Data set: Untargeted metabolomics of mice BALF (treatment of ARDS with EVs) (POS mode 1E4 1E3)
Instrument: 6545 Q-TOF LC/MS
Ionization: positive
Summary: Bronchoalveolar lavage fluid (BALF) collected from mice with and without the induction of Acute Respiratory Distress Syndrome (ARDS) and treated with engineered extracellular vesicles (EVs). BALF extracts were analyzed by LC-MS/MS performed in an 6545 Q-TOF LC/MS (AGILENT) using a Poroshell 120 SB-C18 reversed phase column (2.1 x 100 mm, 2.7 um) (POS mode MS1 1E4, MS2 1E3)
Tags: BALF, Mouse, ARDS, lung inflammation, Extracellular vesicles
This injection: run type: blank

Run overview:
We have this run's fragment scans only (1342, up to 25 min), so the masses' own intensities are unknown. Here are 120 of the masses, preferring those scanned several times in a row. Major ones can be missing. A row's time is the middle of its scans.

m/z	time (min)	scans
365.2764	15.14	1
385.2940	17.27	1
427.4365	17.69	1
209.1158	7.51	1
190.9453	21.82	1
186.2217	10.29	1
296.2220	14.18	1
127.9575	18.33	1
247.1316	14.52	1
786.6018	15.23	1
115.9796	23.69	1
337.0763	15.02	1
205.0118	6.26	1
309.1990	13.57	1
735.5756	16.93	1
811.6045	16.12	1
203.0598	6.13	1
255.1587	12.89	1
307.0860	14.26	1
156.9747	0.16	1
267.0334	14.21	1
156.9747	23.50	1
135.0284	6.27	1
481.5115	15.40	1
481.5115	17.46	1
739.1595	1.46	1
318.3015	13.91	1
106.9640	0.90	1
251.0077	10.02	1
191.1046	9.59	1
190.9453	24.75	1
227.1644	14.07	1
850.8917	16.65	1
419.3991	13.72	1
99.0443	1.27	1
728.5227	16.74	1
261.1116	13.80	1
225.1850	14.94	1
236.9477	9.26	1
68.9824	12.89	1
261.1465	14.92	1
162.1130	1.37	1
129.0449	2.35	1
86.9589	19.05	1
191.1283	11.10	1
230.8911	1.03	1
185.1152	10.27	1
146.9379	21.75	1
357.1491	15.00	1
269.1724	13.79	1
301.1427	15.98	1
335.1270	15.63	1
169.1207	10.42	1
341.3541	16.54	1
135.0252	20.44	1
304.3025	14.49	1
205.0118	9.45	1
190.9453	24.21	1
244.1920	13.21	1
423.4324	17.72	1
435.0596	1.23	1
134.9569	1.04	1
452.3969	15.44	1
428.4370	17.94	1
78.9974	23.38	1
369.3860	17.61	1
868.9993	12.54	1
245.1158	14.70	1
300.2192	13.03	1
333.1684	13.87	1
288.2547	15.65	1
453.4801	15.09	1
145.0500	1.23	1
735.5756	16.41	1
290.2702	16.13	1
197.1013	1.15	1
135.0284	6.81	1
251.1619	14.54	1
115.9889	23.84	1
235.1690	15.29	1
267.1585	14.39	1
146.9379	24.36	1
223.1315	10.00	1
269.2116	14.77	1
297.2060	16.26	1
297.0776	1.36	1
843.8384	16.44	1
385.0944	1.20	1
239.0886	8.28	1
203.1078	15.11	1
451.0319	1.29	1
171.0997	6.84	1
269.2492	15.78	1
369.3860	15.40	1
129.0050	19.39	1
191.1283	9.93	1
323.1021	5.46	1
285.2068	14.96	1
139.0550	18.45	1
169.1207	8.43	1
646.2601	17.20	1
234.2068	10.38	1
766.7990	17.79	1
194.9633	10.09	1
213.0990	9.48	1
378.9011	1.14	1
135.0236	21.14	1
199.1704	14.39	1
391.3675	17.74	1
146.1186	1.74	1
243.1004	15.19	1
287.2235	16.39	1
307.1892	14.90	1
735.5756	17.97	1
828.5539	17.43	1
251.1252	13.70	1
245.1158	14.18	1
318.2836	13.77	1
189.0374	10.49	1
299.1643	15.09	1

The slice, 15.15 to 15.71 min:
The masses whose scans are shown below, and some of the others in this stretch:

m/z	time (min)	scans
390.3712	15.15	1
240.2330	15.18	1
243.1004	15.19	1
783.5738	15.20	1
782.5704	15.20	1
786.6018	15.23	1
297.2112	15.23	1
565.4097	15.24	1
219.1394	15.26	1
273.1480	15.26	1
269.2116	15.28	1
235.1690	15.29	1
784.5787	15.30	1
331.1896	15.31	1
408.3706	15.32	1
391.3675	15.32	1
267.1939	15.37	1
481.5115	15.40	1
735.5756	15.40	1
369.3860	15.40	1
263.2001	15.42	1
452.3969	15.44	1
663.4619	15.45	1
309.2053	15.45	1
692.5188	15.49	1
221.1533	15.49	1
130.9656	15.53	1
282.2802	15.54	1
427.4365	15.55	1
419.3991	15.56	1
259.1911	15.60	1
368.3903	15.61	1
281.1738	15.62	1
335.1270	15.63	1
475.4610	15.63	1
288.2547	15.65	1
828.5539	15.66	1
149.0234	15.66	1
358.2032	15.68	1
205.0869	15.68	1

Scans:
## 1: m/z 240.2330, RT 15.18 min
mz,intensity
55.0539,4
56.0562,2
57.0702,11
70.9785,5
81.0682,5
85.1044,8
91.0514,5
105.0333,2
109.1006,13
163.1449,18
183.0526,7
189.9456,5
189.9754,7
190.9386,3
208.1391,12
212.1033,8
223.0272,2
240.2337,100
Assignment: Tentative composition C15H30NO+. A better scan would help confirm this.

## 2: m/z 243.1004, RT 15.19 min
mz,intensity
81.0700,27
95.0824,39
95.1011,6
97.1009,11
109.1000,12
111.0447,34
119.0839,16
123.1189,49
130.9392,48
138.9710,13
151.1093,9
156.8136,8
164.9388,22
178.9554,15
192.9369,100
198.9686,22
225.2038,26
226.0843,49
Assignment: Tentative composition C13H16NaO3+. This ion alone may not settle the call. Much of the strong signal is not assigned to this ion.

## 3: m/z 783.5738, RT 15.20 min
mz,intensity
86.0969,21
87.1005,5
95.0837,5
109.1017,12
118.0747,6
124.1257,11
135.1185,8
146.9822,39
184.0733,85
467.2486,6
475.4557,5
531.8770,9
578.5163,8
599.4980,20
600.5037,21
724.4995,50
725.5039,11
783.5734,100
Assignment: Losses from the precursor: C3H9N to 724.4995. Tentative composition C42H82NNaO8P+. The selected precursor is its M+1 isotope peak. (p = 0.69)

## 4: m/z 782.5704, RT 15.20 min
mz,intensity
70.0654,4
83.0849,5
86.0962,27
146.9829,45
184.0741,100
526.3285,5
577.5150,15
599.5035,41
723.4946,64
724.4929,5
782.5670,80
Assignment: Composition C42H82NNaO8P+; not identified further. (p = 0.97) Likely class: Glycerophospholipids.

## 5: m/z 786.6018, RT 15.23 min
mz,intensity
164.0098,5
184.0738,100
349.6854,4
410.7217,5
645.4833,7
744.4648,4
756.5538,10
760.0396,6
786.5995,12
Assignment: Lipid: PC 36:2 (C44H84NO8P, [M+H]+).

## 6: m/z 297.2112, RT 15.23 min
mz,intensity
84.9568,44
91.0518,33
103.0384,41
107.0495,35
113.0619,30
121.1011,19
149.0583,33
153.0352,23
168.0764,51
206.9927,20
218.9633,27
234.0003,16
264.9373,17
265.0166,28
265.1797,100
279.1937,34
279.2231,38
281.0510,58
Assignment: No formula scored well. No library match.

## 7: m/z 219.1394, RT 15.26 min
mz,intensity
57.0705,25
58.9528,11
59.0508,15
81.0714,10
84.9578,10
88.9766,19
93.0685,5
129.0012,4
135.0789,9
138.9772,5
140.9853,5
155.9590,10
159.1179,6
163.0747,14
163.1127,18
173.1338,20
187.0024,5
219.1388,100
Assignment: Losses from the precursor: CH2O2 to 173.1338, C4H8 to 163.0747, C2H4O2 to 159.1179. Tentative composition C14H19O2+. (p = 0.82)

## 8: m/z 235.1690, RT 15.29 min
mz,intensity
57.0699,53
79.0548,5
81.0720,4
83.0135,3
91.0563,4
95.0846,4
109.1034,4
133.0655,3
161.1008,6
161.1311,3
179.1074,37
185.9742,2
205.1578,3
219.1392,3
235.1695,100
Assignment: Losses from the precursor: C4H8 to 179.1074. [M+H]+ of C15H22O2, probably 3,5-Ditert-butyl-4-hydroxybenzaldehyde, CC(C)(C)c1cc(C=O)cc(C(C)(C)C)c1O. (p = 0.84).
Ranked candidates for C15H22O2 [M+H]+: 0.84 3,5-Ditert-butyl-4-hydroxybenzaldehyde, CC(C)(C)c1cc(C=O)cc(C(C)(C)C)c1O; 0.06 3,5-Di-tert-butylsalicylaldehyde, CC(C)(C)c1cc(C=O)c(O)c(C(C)(C)C)c1; 0.10 something else

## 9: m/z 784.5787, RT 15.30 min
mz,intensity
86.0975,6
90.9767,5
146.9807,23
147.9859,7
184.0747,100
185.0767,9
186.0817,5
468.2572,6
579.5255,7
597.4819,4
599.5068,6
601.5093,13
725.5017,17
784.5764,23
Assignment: [M+H]+ of PC 36:3, C44H82NO8P. (p = 0.92)

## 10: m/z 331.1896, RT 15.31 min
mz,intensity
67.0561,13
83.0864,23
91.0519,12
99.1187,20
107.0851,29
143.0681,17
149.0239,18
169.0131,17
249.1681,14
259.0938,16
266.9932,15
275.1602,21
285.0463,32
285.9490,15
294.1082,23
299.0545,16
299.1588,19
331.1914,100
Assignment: Tentative composition C18H28NaO4+. A better scan would help confirm this.

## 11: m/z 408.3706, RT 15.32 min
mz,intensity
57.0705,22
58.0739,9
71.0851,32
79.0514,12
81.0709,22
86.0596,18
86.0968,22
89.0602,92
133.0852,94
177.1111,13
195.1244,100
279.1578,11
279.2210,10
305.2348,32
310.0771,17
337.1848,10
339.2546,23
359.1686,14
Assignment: Tentative composition C22H50NO5+. (p = 0.58)

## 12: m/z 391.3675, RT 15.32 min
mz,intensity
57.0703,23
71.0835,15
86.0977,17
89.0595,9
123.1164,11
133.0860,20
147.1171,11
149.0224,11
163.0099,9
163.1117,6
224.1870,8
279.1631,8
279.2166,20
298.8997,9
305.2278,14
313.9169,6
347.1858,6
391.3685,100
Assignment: Composition C23H48N2NaO+; not identified further. This ion alone may not settle the call.

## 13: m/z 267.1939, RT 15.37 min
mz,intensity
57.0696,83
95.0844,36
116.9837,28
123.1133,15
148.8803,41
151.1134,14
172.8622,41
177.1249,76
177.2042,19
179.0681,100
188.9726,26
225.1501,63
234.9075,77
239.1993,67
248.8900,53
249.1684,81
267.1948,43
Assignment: Losses from the precursor: CO to 239.1993. No formula scored well. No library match.

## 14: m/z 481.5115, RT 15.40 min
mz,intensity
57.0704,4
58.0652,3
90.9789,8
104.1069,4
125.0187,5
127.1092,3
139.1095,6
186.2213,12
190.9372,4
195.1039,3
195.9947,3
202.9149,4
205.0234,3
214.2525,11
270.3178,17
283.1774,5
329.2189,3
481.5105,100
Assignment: No formula scored well. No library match.

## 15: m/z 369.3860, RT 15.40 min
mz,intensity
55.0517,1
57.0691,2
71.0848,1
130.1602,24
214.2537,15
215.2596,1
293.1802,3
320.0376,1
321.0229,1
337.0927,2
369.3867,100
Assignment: Composition C23H49N2O+; not identified further. A better scan would help confirm this. (p = 0.92).
Ranked candidates for C23H48N2O [M+H]+: 0.06 Stearamidopropyl dimethylamine, CCCCCCCCCCCCCCCCCC(=O)NCCCN(C)C; 0.04 1-octyl-3-tetradecylurea, CCCCCCCCCCCCCCNC(=O)NCCCCCCCC; 0.90 something else

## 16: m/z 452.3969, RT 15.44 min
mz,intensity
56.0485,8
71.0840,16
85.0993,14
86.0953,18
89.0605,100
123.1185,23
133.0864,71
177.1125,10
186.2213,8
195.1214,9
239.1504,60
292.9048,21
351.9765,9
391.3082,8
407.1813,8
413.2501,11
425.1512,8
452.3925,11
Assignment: Tentative composition C24H54NO6+. (p = 0.63).
Ranked candidates for C24H50O6 [M+NH4]+: 0.44 CCCCCCCCCCCCCCOCCOCCOCCOCCOCCO; 0.05 CCCCCCCOCCOCCOCCOCCOCCOCCCCCCC; 0.51 something else

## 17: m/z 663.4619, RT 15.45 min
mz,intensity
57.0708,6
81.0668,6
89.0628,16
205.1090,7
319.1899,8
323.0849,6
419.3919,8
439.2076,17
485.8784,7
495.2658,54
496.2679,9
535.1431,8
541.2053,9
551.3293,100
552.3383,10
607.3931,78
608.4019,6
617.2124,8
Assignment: Losses from the precursor: C4H8 to 607.3931. [M+H]+ of C42H63O4P; best candidate, uncertain: Tris(2,4-di-tert-butylphenyl)phosphate, CC(C)(C)c1ccc(OP(=O)(Oc2ccc(C(C)(C)C)cc2C(C)(C)C)Oc2ccc(C(C)(C)C)cc2C(C)(C)C)c(C(C)(C)C)c1. A better scan would help confirm this. (p = 0.65).
Ranked candidates for C42H63O4P [M+H]+: 0.65 Tris(2,4-di-tert-butylphenyl)phosphate, CC(C)(C)c1ccc(OP(=O)(Oc2ccc(C(C)(C)C)cc2C(C)(C)C)Oc2ccc(C(C)(C)C)cc2C(C)(C)C)c(C(C)(C)C)c1; 0.35 something else

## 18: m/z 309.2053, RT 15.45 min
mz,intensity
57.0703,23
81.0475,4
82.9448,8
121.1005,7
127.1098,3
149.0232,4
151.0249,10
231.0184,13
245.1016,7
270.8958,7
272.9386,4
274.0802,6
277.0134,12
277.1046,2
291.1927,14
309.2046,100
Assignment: Losses from the precursor: H2O to 291.1927. Tentative composition C18H29O4+. This ion alone may not settle the call.

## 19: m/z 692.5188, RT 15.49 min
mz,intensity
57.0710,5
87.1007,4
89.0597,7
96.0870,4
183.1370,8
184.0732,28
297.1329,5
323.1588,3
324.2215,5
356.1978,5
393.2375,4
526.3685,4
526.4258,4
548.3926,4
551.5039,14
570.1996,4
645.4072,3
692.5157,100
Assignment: No formula scored well. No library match.

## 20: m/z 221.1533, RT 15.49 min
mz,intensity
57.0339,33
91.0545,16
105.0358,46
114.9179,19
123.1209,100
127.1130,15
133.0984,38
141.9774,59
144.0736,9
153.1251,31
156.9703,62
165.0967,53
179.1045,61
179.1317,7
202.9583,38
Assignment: Losses from the precursor: C3H6 to 179.1045. Composition C12H22NaO2+; not identified further. This ion alone may not settle the call. Much of the strong signal is not assigned to this ion.

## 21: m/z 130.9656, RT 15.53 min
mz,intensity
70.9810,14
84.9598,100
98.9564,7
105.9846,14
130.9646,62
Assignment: Reads as inorganic or metal-containing ion. (p = 0.80)

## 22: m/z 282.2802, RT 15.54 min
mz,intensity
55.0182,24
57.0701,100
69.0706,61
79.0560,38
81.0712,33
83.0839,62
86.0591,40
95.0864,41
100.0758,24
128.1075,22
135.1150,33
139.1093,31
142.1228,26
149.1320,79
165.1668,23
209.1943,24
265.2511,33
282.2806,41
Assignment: Losses from the precursor: NH3 to 265.2511. A weak lead: FA 18:1 amide, C18H35NO, [M+H]+. (p = 0.53)

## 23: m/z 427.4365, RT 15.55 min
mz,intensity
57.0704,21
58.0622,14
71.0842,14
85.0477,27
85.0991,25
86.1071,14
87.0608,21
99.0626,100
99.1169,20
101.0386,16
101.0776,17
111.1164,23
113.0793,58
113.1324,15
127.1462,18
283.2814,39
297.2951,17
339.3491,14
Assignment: No formula scored well. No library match.

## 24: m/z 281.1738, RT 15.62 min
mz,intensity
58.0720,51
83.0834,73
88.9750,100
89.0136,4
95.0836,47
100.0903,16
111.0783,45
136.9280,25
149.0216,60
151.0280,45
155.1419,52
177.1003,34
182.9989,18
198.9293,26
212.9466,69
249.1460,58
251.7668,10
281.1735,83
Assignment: Losses from the precursor: CH4O to 249.1460. Tentative composition C14H26NaO4+. A better scan would help confirm this.

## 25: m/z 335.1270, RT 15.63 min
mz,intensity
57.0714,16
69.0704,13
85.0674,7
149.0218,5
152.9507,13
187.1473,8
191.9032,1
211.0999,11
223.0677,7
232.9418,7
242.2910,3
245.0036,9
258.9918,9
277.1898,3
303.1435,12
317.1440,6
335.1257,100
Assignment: Tentative composition C19H20NaO4+. A better scan would help confirm this.

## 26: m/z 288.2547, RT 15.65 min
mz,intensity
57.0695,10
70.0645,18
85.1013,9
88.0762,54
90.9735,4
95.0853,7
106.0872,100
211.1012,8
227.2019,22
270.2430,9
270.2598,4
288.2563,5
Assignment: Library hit: Lauryl diethanolamide; C16H33NO3; [M+H]+; CCCCCCCCCCCC(=O)N(CCO)CCO. Chain isomers are possible.

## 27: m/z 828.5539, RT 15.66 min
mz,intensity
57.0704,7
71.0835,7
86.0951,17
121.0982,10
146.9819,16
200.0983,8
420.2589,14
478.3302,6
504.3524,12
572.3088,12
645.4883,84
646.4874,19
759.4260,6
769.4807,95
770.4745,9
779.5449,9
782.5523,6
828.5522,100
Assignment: Losses from the precursor: C3H9N to 769.4807. Ion C46H80NNaO8P+, likely [M+Na]+ of C46H80NO8P; structure open. (p = 0.75)

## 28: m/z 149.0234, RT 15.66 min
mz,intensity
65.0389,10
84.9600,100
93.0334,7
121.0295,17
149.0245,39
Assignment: Tentative composition C8H5O3+. Much of the strong signal is not assigned to this ion.

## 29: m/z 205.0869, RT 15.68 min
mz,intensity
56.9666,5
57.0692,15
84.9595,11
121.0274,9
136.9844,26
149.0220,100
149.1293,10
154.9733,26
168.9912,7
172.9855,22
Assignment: Composition C12H13O3+; not identified further. (p = 1.00)

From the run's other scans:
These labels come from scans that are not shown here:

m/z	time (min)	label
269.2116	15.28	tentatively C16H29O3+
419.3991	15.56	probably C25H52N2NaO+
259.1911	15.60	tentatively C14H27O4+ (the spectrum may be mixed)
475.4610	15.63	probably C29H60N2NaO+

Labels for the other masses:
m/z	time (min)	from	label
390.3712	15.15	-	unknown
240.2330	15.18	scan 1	tentatively C15H30NO+
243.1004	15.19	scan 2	tentatively C13H16NaO3+ (the spectrum may be mixed)
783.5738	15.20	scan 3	perhaps an isotope peak of C42H82NNaO8P+
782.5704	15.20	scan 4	C42H82NNaO8P+
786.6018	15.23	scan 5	PC 36:2, C44H84NO8P [M+H]+
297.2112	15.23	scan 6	unknown
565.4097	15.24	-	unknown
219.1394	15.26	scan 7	tentatively C14H19O2+
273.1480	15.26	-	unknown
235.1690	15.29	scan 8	likely 3,5-Ditert-butyl-4-hydroxybenzaldehyde, C15H22O2 [M+H]+, usually a lab contaminant
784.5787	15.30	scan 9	PC 36:3, C44H82NO8P [M+H]+
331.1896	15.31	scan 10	tentatively C18H28NaO4+
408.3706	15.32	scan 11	tentatively C22H50NO5+
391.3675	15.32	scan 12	probably C23H48N2NaO+
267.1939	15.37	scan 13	unknown
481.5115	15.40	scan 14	unknown
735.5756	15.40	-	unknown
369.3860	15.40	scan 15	probably C23H49N2O+
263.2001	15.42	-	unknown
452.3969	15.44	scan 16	tentatively C24H54NO6+
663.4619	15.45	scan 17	tentatively Tris(2,4-di-tert-butylphenyl)phosphate, C42H63O4P [M+H]+, usually a lab contaminant
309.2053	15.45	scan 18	tentatively C18H29O4+
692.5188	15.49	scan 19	unknown
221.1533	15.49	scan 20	probably C12H22NaO2+ (the spectrum may be mixed)
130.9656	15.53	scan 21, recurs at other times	probably an inorganic or metal-containing ion (perhaps background, or a peak's tail)
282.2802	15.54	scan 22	tentatively FA 18:1 amide, C18H35NO [M+H]+, usually a lab contaminant
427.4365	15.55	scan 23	unknown
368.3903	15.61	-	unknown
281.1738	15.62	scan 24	tentatively C14H26NaO4+
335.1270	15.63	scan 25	tentatively C19H20NaO4+
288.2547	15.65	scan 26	putatively Lauryl diethanolamide or an isomer, C16H33NO3 [M+H]+, usually a lab contaminant
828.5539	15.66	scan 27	probably C46H80NO8P [M+Na]+
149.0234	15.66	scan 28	tentatively C8H5O3+ (the spectrum may be mixed)
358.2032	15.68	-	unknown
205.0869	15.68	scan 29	C12H13O3+